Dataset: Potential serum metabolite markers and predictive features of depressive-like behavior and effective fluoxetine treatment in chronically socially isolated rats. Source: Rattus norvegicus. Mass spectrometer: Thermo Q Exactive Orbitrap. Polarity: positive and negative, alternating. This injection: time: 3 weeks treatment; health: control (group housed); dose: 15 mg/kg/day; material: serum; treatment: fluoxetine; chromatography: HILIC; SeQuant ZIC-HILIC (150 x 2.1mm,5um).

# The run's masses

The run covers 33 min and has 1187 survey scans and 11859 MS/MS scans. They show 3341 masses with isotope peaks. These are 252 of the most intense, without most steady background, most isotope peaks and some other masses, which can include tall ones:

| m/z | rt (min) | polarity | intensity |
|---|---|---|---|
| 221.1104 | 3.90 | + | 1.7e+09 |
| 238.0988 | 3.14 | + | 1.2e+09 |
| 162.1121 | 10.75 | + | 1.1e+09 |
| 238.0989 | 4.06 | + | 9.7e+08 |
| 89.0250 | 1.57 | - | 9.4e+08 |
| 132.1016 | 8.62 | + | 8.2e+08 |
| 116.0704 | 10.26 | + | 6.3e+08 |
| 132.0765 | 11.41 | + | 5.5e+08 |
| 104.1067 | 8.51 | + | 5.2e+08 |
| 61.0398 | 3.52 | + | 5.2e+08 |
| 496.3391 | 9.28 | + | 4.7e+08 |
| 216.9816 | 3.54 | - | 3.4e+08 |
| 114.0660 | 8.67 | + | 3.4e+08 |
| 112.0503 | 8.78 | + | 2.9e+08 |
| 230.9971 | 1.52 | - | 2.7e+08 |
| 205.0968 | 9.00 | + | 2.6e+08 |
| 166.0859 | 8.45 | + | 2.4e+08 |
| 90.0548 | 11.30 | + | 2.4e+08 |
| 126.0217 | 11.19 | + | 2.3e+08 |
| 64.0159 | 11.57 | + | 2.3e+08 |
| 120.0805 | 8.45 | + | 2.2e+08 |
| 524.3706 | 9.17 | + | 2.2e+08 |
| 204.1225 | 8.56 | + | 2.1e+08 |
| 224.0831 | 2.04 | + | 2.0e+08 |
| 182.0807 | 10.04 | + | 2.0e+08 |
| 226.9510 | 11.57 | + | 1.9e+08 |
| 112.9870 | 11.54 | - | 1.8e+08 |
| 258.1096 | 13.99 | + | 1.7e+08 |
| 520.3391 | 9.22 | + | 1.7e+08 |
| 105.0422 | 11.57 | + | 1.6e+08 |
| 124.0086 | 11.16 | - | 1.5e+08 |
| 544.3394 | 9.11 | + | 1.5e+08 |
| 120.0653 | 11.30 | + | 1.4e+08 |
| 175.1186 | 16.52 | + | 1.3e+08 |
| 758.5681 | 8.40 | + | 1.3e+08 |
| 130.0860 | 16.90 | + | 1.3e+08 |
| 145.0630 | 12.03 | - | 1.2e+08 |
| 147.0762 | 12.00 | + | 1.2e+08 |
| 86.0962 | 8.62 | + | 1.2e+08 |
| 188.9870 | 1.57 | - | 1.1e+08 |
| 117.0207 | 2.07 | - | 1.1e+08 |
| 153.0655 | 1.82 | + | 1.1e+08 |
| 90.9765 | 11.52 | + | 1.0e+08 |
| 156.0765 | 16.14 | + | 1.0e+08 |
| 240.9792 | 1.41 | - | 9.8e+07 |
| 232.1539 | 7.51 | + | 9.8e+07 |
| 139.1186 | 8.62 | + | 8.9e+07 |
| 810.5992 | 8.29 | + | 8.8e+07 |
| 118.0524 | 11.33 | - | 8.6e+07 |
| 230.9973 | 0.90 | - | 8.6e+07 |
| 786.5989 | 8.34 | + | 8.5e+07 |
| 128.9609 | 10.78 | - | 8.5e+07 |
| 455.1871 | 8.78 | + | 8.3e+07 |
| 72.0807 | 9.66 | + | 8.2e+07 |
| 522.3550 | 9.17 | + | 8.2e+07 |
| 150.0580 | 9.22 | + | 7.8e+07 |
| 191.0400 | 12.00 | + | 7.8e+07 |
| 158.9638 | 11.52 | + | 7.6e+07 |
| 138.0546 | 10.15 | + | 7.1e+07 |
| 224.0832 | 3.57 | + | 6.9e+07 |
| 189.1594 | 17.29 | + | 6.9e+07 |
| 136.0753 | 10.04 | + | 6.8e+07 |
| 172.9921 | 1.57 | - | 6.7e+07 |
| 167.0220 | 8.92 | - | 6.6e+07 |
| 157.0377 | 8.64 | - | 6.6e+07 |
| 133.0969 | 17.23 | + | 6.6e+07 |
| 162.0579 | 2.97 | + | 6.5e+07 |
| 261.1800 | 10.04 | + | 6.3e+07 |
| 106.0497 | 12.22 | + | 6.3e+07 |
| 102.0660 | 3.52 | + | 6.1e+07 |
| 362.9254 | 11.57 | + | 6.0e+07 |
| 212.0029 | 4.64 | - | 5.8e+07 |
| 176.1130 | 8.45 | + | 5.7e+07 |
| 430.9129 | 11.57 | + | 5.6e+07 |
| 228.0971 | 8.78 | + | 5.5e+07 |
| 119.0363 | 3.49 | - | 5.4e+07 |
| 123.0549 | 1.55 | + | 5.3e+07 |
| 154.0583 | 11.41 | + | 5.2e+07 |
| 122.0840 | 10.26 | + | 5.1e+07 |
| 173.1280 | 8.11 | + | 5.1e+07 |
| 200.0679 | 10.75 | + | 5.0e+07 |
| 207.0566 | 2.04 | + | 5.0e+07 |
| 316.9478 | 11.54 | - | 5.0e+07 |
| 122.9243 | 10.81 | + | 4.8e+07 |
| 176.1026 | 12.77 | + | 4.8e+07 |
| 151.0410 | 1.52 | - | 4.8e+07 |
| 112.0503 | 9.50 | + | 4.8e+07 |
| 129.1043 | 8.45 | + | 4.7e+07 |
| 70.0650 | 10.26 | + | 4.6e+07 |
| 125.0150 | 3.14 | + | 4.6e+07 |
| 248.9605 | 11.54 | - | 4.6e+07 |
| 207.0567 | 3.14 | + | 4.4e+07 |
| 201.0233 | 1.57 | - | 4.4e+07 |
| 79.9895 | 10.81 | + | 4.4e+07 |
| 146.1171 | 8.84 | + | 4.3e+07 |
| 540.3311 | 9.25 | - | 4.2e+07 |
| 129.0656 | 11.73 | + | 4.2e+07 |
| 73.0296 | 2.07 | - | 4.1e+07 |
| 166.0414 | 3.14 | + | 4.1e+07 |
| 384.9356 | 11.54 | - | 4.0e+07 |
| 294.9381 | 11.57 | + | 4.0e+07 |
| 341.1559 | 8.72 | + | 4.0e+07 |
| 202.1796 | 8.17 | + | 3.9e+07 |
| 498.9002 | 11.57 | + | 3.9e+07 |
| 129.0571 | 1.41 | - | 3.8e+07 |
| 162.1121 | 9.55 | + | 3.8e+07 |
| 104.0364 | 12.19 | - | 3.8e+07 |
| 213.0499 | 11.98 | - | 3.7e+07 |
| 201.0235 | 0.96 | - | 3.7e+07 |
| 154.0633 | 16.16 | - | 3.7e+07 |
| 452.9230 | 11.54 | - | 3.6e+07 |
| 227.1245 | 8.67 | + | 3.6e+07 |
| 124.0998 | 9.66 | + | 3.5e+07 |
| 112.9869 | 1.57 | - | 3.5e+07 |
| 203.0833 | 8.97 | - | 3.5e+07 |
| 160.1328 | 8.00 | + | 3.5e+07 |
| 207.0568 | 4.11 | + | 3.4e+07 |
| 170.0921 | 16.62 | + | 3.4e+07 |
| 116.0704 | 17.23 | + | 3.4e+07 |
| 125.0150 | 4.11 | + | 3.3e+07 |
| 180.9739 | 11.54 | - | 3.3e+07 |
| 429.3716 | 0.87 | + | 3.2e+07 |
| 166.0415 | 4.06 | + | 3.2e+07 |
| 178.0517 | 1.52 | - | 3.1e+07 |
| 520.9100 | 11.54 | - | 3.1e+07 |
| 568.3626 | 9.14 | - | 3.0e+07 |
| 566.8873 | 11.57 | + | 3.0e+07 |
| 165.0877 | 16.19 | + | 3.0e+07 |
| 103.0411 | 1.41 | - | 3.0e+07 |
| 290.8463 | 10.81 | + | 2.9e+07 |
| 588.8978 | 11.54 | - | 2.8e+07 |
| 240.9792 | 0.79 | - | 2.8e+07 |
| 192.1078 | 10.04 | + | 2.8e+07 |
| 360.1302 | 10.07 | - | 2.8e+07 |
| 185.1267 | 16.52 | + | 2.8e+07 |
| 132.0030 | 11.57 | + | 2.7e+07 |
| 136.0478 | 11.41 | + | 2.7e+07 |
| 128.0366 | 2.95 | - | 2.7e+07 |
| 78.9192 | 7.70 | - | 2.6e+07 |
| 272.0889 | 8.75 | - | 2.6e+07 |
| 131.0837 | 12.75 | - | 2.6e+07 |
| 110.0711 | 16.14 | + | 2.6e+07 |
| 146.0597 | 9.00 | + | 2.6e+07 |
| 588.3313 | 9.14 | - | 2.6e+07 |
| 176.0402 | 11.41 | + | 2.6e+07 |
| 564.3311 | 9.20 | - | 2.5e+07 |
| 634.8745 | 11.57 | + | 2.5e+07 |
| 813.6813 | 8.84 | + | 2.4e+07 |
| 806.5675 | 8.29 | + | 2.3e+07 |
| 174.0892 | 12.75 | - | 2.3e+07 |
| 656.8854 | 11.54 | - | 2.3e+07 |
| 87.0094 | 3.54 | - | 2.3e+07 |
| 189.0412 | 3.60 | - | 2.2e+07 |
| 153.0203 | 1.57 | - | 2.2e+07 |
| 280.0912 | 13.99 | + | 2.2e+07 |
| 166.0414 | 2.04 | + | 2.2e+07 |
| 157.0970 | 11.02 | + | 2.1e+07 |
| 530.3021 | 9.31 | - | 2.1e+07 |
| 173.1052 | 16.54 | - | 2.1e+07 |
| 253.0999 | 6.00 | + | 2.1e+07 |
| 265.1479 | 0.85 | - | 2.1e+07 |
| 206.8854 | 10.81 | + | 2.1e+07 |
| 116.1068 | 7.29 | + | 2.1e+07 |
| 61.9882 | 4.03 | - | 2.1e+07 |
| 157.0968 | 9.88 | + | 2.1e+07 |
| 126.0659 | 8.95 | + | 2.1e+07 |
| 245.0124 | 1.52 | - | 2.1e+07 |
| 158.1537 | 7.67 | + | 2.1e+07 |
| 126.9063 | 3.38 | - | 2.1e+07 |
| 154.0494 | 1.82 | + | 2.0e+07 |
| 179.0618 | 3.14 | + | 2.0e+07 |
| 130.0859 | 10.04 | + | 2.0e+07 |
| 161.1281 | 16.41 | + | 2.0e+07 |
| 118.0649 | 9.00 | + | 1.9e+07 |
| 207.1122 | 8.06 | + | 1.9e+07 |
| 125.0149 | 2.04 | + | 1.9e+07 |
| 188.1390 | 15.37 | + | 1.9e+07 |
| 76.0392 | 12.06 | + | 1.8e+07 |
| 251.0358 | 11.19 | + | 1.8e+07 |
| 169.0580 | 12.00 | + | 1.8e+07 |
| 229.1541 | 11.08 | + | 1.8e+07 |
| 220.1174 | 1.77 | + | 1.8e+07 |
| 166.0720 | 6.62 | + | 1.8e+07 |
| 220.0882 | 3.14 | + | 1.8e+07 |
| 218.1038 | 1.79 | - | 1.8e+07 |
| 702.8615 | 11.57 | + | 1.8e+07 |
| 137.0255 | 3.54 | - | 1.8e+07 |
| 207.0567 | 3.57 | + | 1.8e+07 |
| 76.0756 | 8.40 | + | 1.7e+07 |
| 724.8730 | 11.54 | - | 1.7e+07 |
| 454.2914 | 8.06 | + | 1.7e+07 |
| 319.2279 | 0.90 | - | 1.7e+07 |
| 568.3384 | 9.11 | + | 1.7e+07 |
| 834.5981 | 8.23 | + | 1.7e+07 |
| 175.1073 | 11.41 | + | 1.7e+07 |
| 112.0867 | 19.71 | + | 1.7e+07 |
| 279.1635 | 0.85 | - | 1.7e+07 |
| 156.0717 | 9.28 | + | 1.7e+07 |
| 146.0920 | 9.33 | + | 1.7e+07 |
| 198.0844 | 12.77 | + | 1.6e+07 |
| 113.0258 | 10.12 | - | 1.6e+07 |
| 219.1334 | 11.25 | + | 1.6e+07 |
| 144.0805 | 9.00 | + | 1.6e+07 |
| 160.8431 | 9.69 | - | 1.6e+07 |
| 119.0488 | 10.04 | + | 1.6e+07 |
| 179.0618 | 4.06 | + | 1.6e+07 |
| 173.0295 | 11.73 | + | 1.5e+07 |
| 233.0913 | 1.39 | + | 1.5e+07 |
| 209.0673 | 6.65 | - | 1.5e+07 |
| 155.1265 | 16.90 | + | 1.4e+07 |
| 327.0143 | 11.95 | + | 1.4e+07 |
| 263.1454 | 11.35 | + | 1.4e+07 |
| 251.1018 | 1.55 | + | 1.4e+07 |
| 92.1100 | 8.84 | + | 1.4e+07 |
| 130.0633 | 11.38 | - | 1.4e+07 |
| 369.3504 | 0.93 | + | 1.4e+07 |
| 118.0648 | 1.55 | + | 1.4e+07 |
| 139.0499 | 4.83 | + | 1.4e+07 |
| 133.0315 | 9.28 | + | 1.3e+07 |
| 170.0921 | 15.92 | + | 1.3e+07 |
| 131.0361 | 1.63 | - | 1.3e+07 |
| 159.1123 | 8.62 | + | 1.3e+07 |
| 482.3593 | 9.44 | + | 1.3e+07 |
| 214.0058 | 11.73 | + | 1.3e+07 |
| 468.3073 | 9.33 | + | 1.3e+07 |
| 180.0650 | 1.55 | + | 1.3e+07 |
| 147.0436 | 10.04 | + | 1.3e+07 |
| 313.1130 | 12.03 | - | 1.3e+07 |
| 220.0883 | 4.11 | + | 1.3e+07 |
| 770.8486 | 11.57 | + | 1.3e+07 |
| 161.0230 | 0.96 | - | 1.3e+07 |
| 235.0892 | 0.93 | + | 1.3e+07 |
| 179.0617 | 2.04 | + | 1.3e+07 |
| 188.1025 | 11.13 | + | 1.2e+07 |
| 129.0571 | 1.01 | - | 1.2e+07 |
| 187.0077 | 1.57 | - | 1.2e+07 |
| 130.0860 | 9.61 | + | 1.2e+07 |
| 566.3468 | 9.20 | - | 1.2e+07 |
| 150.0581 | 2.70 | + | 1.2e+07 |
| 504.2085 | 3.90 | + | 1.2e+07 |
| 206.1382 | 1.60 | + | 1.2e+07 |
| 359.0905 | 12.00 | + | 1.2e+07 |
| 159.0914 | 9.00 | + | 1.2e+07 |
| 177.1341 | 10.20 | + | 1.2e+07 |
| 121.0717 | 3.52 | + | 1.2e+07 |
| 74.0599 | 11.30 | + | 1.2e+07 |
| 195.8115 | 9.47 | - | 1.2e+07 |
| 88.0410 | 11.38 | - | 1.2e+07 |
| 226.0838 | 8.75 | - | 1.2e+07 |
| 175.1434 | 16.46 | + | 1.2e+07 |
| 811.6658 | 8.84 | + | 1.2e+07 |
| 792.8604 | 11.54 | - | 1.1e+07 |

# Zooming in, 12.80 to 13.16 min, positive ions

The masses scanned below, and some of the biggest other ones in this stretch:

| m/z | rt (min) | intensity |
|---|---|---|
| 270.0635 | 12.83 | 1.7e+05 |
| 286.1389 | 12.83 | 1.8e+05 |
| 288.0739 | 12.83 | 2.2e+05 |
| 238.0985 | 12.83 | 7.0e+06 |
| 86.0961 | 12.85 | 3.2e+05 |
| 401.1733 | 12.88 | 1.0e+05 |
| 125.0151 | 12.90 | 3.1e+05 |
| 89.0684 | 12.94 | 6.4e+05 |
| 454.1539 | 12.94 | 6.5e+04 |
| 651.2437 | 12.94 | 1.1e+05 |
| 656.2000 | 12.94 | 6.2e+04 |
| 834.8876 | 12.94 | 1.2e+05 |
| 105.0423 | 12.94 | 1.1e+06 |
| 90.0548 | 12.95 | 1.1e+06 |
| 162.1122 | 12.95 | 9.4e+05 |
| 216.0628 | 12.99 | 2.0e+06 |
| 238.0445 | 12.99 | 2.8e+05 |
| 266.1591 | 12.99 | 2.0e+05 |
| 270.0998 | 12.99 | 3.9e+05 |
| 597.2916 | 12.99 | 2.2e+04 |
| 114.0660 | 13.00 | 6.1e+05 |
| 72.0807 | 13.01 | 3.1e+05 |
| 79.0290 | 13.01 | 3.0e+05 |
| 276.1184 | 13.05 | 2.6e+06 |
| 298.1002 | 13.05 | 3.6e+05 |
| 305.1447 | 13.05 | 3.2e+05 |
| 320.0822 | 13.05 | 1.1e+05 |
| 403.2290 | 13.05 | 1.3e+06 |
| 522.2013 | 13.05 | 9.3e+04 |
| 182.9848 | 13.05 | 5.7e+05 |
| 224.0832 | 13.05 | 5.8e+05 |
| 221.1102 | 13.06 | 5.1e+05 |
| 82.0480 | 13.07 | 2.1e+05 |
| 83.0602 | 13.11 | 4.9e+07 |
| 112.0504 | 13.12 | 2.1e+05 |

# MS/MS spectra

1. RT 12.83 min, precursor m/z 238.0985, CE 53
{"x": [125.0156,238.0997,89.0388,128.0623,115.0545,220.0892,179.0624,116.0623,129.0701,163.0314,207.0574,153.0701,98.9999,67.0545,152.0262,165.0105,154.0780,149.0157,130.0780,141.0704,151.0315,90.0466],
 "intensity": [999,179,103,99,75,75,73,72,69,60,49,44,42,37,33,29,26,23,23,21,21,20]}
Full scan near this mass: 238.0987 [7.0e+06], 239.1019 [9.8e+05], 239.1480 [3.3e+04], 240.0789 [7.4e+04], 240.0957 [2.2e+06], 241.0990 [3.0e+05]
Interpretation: C13H16ClNO, seen as [M+H]+. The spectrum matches Ketamine, C1(NC)(c2ccccc2Cl)CCCCC1=O (MSI level 2). (Benzenoids / Benzene and substituted derivatives).
Peak assignments: 238.0997 precursor; 165.0105 C9H6ClO+ (loss of C4H11N); 163.0314 C10H8Cl+ (loss of C3H9NO); 152.0262 C8H7ClN+ (loss of C5H10O); 151.0315 C9H8Cl+ (loss of C4H9NO); 149.0157 C9H6Cl+ (loss of C4H11NO); 141.0704 C11H9+; 129.0701 C10H9+; 125.0156 C7H6Cl+ chlorobenzyl; 115.0545 C9H7+; 98.9999 C5H4Cl+; 89.0388 C7H5+; 67.0545 C5H7+

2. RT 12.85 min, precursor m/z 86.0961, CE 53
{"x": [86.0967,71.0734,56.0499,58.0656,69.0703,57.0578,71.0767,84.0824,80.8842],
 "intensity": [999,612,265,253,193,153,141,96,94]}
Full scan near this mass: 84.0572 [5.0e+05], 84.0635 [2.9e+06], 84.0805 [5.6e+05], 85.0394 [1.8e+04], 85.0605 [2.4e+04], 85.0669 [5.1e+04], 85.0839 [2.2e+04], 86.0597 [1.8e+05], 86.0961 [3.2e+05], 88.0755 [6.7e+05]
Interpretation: Ion formula C5H12N+; adduct and structure open.
Peak assignments: 86.0967 precursor; 69.0703 C5H9+ (loss of NH3); 58.0656 C3H8N+ (loss of C2H4); 56.0499 C3H6N+ (loss of C2H6)

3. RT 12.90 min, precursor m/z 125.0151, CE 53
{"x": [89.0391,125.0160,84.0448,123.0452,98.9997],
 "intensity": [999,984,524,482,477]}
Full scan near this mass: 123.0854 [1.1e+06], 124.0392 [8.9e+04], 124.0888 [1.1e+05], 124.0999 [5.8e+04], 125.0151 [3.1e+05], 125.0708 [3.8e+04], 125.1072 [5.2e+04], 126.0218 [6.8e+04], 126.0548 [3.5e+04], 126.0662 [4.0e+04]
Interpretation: Ion formula C7H6Cl+; adduct and structure open. May be an in-source fragment.
Peak assignments: 125.0160 precursor; 98.9997 C5H4Cl+ (loss of C2H2); 89.0391 C7H5+ (loss of HCl)

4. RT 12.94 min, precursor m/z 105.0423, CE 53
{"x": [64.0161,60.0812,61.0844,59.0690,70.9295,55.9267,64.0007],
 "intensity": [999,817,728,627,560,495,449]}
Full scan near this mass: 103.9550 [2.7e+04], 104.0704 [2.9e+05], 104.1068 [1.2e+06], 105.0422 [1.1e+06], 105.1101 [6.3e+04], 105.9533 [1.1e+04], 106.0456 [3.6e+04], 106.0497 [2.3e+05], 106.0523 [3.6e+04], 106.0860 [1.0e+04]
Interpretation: Tentative composition C4H6N2Na+. Another ion of the same compound would help confirm this.

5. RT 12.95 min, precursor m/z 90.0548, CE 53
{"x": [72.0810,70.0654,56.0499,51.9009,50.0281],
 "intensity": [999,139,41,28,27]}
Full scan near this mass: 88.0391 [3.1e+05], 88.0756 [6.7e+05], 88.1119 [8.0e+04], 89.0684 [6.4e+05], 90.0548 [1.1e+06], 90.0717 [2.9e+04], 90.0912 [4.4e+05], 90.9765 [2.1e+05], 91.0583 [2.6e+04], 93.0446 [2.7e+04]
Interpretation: Tentative composition C3H8NO2+. Much of the strong signal is not assigned to this ion.

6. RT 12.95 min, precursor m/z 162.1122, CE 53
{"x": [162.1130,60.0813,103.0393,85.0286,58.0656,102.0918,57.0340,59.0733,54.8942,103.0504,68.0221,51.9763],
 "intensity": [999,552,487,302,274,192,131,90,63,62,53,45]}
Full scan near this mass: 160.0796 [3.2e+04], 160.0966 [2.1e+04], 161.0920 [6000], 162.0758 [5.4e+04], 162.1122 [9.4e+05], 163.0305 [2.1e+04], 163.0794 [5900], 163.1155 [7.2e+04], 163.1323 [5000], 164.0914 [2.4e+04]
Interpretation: Ion formula C7H16NO3+; adduct and structure open. Likely class: Organonitrogen compounds.
Peak assignments: 162.1130 precursor; 103.0393 C4H7O3+ (loss of C3H9N); 102.0918 C5H12NO+ (loss of C2H4O2); 85.0286 C4H5O2+; 60.0813 C3H10N+; 58.0656 C3H8N+; 57.0340 C3H5O+

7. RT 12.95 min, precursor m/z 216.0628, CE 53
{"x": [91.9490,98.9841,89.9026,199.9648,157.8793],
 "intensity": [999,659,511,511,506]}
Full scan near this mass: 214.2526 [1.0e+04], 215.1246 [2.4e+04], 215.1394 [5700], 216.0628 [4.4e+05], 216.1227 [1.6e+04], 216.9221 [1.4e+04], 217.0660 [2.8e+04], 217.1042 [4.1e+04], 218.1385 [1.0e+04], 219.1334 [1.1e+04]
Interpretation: Ion formula C5H15NO6P+; adduct and structure open. A better scan would help confirm this. Much of the strong signal is not assigned to this ion.

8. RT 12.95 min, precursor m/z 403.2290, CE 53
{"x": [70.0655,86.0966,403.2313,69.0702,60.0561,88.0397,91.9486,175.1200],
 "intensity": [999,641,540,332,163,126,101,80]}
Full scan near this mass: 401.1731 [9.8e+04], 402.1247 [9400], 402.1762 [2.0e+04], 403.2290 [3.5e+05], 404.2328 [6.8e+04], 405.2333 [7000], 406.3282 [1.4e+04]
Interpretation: Tentatively Asp-Ile-Arg, CCC(C)C(NC(=O)C(N)CC(=O)O)C(=O)NC(CCCN=C(N)N)C(=O)O or a related isomer (C16H30N6O6, [M+H]+). Likely class: Polypeptides.
Peak assignments: 403.2313 precursor; 175.1200 C6H15N4O2+; 88.0397 C3H6NO2+; 86.0966 C5H12N+; 70.0655 C4H8N+; 69.0702 C5H9+

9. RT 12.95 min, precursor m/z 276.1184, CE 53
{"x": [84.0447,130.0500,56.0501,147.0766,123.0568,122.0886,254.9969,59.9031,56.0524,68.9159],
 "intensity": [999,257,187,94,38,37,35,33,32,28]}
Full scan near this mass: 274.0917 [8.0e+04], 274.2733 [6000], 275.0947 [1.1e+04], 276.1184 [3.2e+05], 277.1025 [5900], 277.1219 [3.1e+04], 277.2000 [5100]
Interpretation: Tentatively gamma-Glutamylglutamine, NC(=O)CCC(NC(=O)CCC(N)C(=O)O)C(=O)O (C10H17N3O6, [M+H]+). Likely class: Carboxylic acids and derivatives.
Peak assignments: 147.0766 C5H11N2O3+; 130.0500 C5H8NO3+; 84.0447 C4H6NO+; 56.0501 C3H6N+
Candidates for C10H17N3O6 [M+H]+, with the chance of each: gamma-Glutamylglutamine, NC(=O)CCC(NC(=O)CCC(N)C(=O)O)C(=O)O: 0.69; Gln-Glu, NC(=O)CCC(N)C(=O)NC(CCC(=O)O)C(=O)O: 0.04; not listed: 0.27

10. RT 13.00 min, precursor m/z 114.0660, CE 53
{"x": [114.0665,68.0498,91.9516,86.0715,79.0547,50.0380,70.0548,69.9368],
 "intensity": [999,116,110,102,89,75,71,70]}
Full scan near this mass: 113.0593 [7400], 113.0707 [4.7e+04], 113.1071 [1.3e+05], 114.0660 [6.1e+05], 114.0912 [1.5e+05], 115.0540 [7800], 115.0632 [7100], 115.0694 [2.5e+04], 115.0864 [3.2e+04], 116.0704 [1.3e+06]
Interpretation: Ion C4H8N3O+, likely [M+H]+ of C4H7N3O; structure open.

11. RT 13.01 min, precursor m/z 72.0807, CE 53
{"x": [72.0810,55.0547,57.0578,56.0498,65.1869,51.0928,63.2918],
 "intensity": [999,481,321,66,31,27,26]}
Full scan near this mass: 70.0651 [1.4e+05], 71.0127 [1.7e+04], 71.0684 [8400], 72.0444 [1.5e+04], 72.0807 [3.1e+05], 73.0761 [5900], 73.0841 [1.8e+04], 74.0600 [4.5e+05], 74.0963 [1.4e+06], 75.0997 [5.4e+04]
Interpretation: Ion C4H10N+, likely [M+H]+ of C4H9N; structure open.
Peak assignments: 72.0810 precursor; 56.0498 C3H6N+ (loss of CH4); 55.0547 C4H7+ (loss of NH3)

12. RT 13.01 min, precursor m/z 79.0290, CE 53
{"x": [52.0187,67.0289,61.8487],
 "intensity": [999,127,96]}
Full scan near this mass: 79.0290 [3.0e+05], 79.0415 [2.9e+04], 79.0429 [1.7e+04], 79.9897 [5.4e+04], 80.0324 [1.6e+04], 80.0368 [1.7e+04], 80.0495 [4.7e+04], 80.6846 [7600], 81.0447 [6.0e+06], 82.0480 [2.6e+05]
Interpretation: Ion formula C4H3N2+; adduct and structure open. A better scan would help confirm this.
Peak assignments: 52.0187 C3H2N+ (loss of HCN)

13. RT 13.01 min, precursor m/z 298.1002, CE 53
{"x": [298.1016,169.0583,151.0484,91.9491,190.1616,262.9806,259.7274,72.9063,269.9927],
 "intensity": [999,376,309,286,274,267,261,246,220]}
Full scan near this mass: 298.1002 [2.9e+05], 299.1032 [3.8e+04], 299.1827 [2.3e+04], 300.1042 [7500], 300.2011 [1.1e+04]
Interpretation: Appears at about the same time as scan 9, and the two masses fit one molecule, C10H17N3O6, as [M+H]+ there and [M+Na]+ here. That would make the ion C10H17N3NaO6+.

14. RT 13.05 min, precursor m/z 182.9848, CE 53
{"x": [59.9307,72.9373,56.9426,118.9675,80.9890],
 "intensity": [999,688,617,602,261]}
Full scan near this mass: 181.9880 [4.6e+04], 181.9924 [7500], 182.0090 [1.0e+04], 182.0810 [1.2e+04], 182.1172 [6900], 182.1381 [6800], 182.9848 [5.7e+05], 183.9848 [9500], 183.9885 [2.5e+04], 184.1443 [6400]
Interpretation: Likely inorganic or metal-containing ion.

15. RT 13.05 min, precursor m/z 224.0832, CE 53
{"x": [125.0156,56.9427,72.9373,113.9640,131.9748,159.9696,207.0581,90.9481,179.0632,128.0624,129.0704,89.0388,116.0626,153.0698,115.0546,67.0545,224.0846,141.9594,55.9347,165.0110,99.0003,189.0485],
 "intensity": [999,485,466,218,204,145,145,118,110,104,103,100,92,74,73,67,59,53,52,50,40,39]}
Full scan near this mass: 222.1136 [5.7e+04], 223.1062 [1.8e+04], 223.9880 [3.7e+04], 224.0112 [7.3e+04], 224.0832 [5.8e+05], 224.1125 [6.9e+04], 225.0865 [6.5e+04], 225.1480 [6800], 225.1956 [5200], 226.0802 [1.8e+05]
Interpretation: Ion formula C12H15ClNO+; adduct and structure open. Much of the strong signal is not assigned to this ion.

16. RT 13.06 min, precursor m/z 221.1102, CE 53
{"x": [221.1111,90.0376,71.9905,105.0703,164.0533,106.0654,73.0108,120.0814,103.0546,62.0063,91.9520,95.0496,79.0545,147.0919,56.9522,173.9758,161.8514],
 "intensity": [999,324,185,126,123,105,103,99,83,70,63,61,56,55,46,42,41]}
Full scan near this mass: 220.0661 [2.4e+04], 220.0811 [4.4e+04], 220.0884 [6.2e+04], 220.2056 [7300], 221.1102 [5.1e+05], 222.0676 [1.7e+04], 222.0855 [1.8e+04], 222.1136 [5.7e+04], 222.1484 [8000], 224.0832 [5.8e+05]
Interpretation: Tentatively Xylazine, Cc1cccc(C)c1NC1=NCCCS1 (C12H16N2S, [M+H]+). Likely class: Benzene and substituted derivatives.
Peak assignments: 221.1111 precursor; 164.0533 C9H10NS+ (loss of C3H7N); 147.0919 C9H11N2+ (loss of C3H6S); 120.0814 C8H10N+; 106.0654 C7H8N+; 105.0703 C8H9+; 103.0546 C8H7+; 90.0376 C3H8NS+; 79.0545 C6H7+; 73.0108 C3H5S+; 71.9905 C2H2NS+; 62.0063 CH4NS+
Candidates for C12H16N2S [M+H]+, with the chance of each: Xylazine, Cc1cccc(C)c1NC1=NCCCS1: 0.52; not listed: 0.48

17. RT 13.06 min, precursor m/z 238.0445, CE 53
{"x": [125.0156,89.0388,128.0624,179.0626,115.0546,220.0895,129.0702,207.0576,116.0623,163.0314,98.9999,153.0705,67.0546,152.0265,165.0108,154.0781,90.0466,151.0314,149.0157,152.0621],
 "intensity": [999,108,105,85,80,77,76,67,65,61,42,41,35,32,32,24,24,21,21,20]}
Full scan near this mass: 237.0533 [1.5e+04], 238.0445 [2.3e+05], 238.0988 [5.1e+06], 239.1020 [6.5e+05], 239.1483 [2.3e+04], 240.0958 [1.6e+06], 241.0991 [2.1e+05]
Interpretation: Tentative composition C5H14NNaO6P+. Another ion of the same compound would help confirm this. Much of the strong signal is not assigned to this ion. The spectrum may be mixed.

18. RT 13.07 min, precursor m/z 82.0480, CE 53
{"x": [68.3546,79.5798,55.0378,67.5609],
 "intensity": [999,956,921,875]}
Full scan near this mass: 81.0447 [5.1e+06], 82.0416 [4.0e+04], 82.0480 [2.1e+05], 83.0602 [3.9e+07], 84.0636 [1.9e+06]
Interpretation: Ion formula C4H5N2+; adduct and structure open. The selected precursor is its M+1 isotope peak.

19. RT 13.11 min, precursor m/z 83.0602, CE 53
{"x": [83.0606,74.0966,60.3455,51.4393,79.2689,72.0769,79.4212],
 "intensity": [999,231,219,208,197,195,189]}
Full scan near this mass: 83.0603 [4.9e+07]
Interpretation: Tentative composition C4H7N2+. Much of the strong signal is not assigned to this ion.

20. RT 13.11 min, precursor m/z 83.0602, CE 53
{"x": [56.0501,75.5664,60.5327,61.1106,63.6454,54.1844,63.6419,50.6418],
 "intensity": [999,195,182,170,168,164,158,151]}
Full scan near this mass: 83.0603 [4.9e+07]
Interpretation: Ion formula C4H7N2+; adduct and structure open. A better scan would help confirm this. Much of the strong signal is not assigned to this ion.

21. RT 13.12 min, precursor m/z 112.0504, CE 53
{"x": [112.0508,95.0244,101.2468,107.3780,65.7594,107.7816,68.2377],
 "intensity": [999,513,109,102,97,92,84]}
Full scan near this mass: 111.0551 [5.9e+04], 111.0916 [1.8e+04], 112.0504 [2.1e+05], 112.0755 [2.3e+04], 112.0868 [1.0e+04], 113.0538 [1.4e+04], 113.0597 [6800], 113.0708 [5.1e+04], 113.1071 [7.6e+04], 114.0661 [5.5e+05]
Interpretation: Ion C4H6N3O+, likely [M+H]+ of C4H5N3O; structure open. A better scan would help confirm this.
Peak assignments: 112.0508 precursor; 95.0244 C4H3N2O+ (loss of NH3)
Candidates for C4H5N3O [M+H]+, with the chance of each: Cytosine, N=c1ccnc(O)[nH]1: 0.47; 4-methanimidoyl-1,3-dihydroimidazol-2-one, N=Cc1c[nH]c(=O)[nH]1: 0.03; not listed: 0.50

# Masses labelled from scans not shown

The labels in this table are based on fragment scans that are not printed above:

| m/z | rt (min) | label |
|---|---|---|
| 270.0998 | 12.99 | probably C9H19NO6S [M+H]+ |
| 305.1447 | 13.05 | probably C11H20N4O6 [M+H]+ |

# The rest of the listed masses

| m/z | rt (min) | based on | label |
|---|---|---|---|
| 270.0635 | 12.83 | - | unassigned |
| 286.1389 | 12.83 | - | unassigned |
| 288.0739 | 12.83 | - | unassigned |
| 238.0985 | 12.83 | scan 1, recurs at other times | putatively Ketamine, C13H16ClNO [M+H]+ (perhaps background, or a peak's tail) |
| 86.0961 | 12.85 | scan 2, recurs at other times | C5H12N+ (perhaps background, or a peak's tail) |
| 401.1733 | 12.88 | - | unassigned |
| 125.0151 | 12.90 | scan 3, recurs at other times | probably C7H6Cl+ (perhaps background, or a peak's tail) |
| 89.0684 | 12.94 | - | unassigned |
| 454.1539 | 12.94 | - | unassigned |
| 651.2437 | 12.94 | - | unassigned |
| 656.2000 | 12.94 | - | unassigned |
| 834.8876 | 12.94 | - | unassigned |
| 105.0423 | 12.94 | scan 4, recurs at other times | tentatively C4H6N2Na+ (perhaps background, or a peak's tail) |
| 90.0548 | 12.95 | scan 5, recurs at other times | tentatively C3H8NO2+ (the spectrum may be mixed) (perhaps background, or a peak's tail) |
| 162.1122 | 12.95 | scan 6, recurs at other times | C7H16NO3+ (perhaps background, or a peak's tail) |
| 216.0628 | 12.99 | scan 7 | probably C5H15NO6P+ (the spectrum may be mixed) |
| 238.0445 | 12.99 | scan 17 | tentatively C5H14NNaO6P+ (the spectrum may be mixed) |
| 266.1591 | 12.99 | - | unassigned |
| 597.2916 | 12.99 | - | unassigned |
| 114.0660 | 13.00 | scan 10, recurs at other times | probably C4H7N3O [M+H]+ (perhaps background, or a peak's tail) |
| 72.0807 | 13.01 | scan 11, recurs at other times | probably C4H9N [M+H]+ (perhaps background, or a peak's tail) |
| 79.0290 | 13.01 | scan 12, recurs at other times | probably C4H3N2+ (perhaps background, or a peak's tail) |
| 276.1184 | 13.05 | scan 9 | tentatively gamma-Glutamylglutamine, C10H17N3O6 [M+H]+ |
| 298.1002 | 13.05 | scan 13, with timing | probably [M+Na]+ of the molecule that gives 276.1184 (tentatively gamma-Glutamylglutamine) |
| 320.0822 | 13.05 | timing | probably [M+2Na-H]+ of the molecule that gives 276.1184 (tentatively gamma-Glutamylglutamine) |
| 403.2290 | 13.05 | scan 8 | tentatively Asp-Ile-Arg or an isomer, C16H30N6O6 [M+H]+ |
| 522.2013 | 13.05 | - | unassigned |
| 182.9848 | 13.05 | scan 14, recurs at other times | probably an inorganic or metal-containing ion (perhaps background, or a peak's tail) |
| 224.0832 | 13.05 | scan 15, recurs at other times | probably C12H15ClNO+ (the spectrum may be mixed) (perhaps background, or a peak's tail) |
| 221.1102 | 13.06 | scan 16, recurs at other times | tentatively Xylazine, C12H16N2S [M+H]+ (perhaps background, or a peak's tail) |
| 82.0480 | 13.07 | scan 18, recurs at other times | perhaps an isotope peak of C4H5N2+ (perhaps background, or a peak's tail) |
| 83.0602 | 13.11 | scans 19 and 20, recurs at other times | tentatively C4H7N2+ (the spectrum may be mixed) (perhaps background, or a peak's tail) |
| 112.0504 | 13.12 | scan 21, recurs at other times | probably C4H5N3O [M+H]+ (perhaps background, or a peak's tail) |

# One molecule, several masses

- At 13.05 min, 3 masses probably come from one molecule, tentatively gamma-Glutamylglutamine (C10H17N3O6): 276.1184 [M+H]+, 298.1002 [M+Na]+ and 320.0822 [M+2Na-H]+.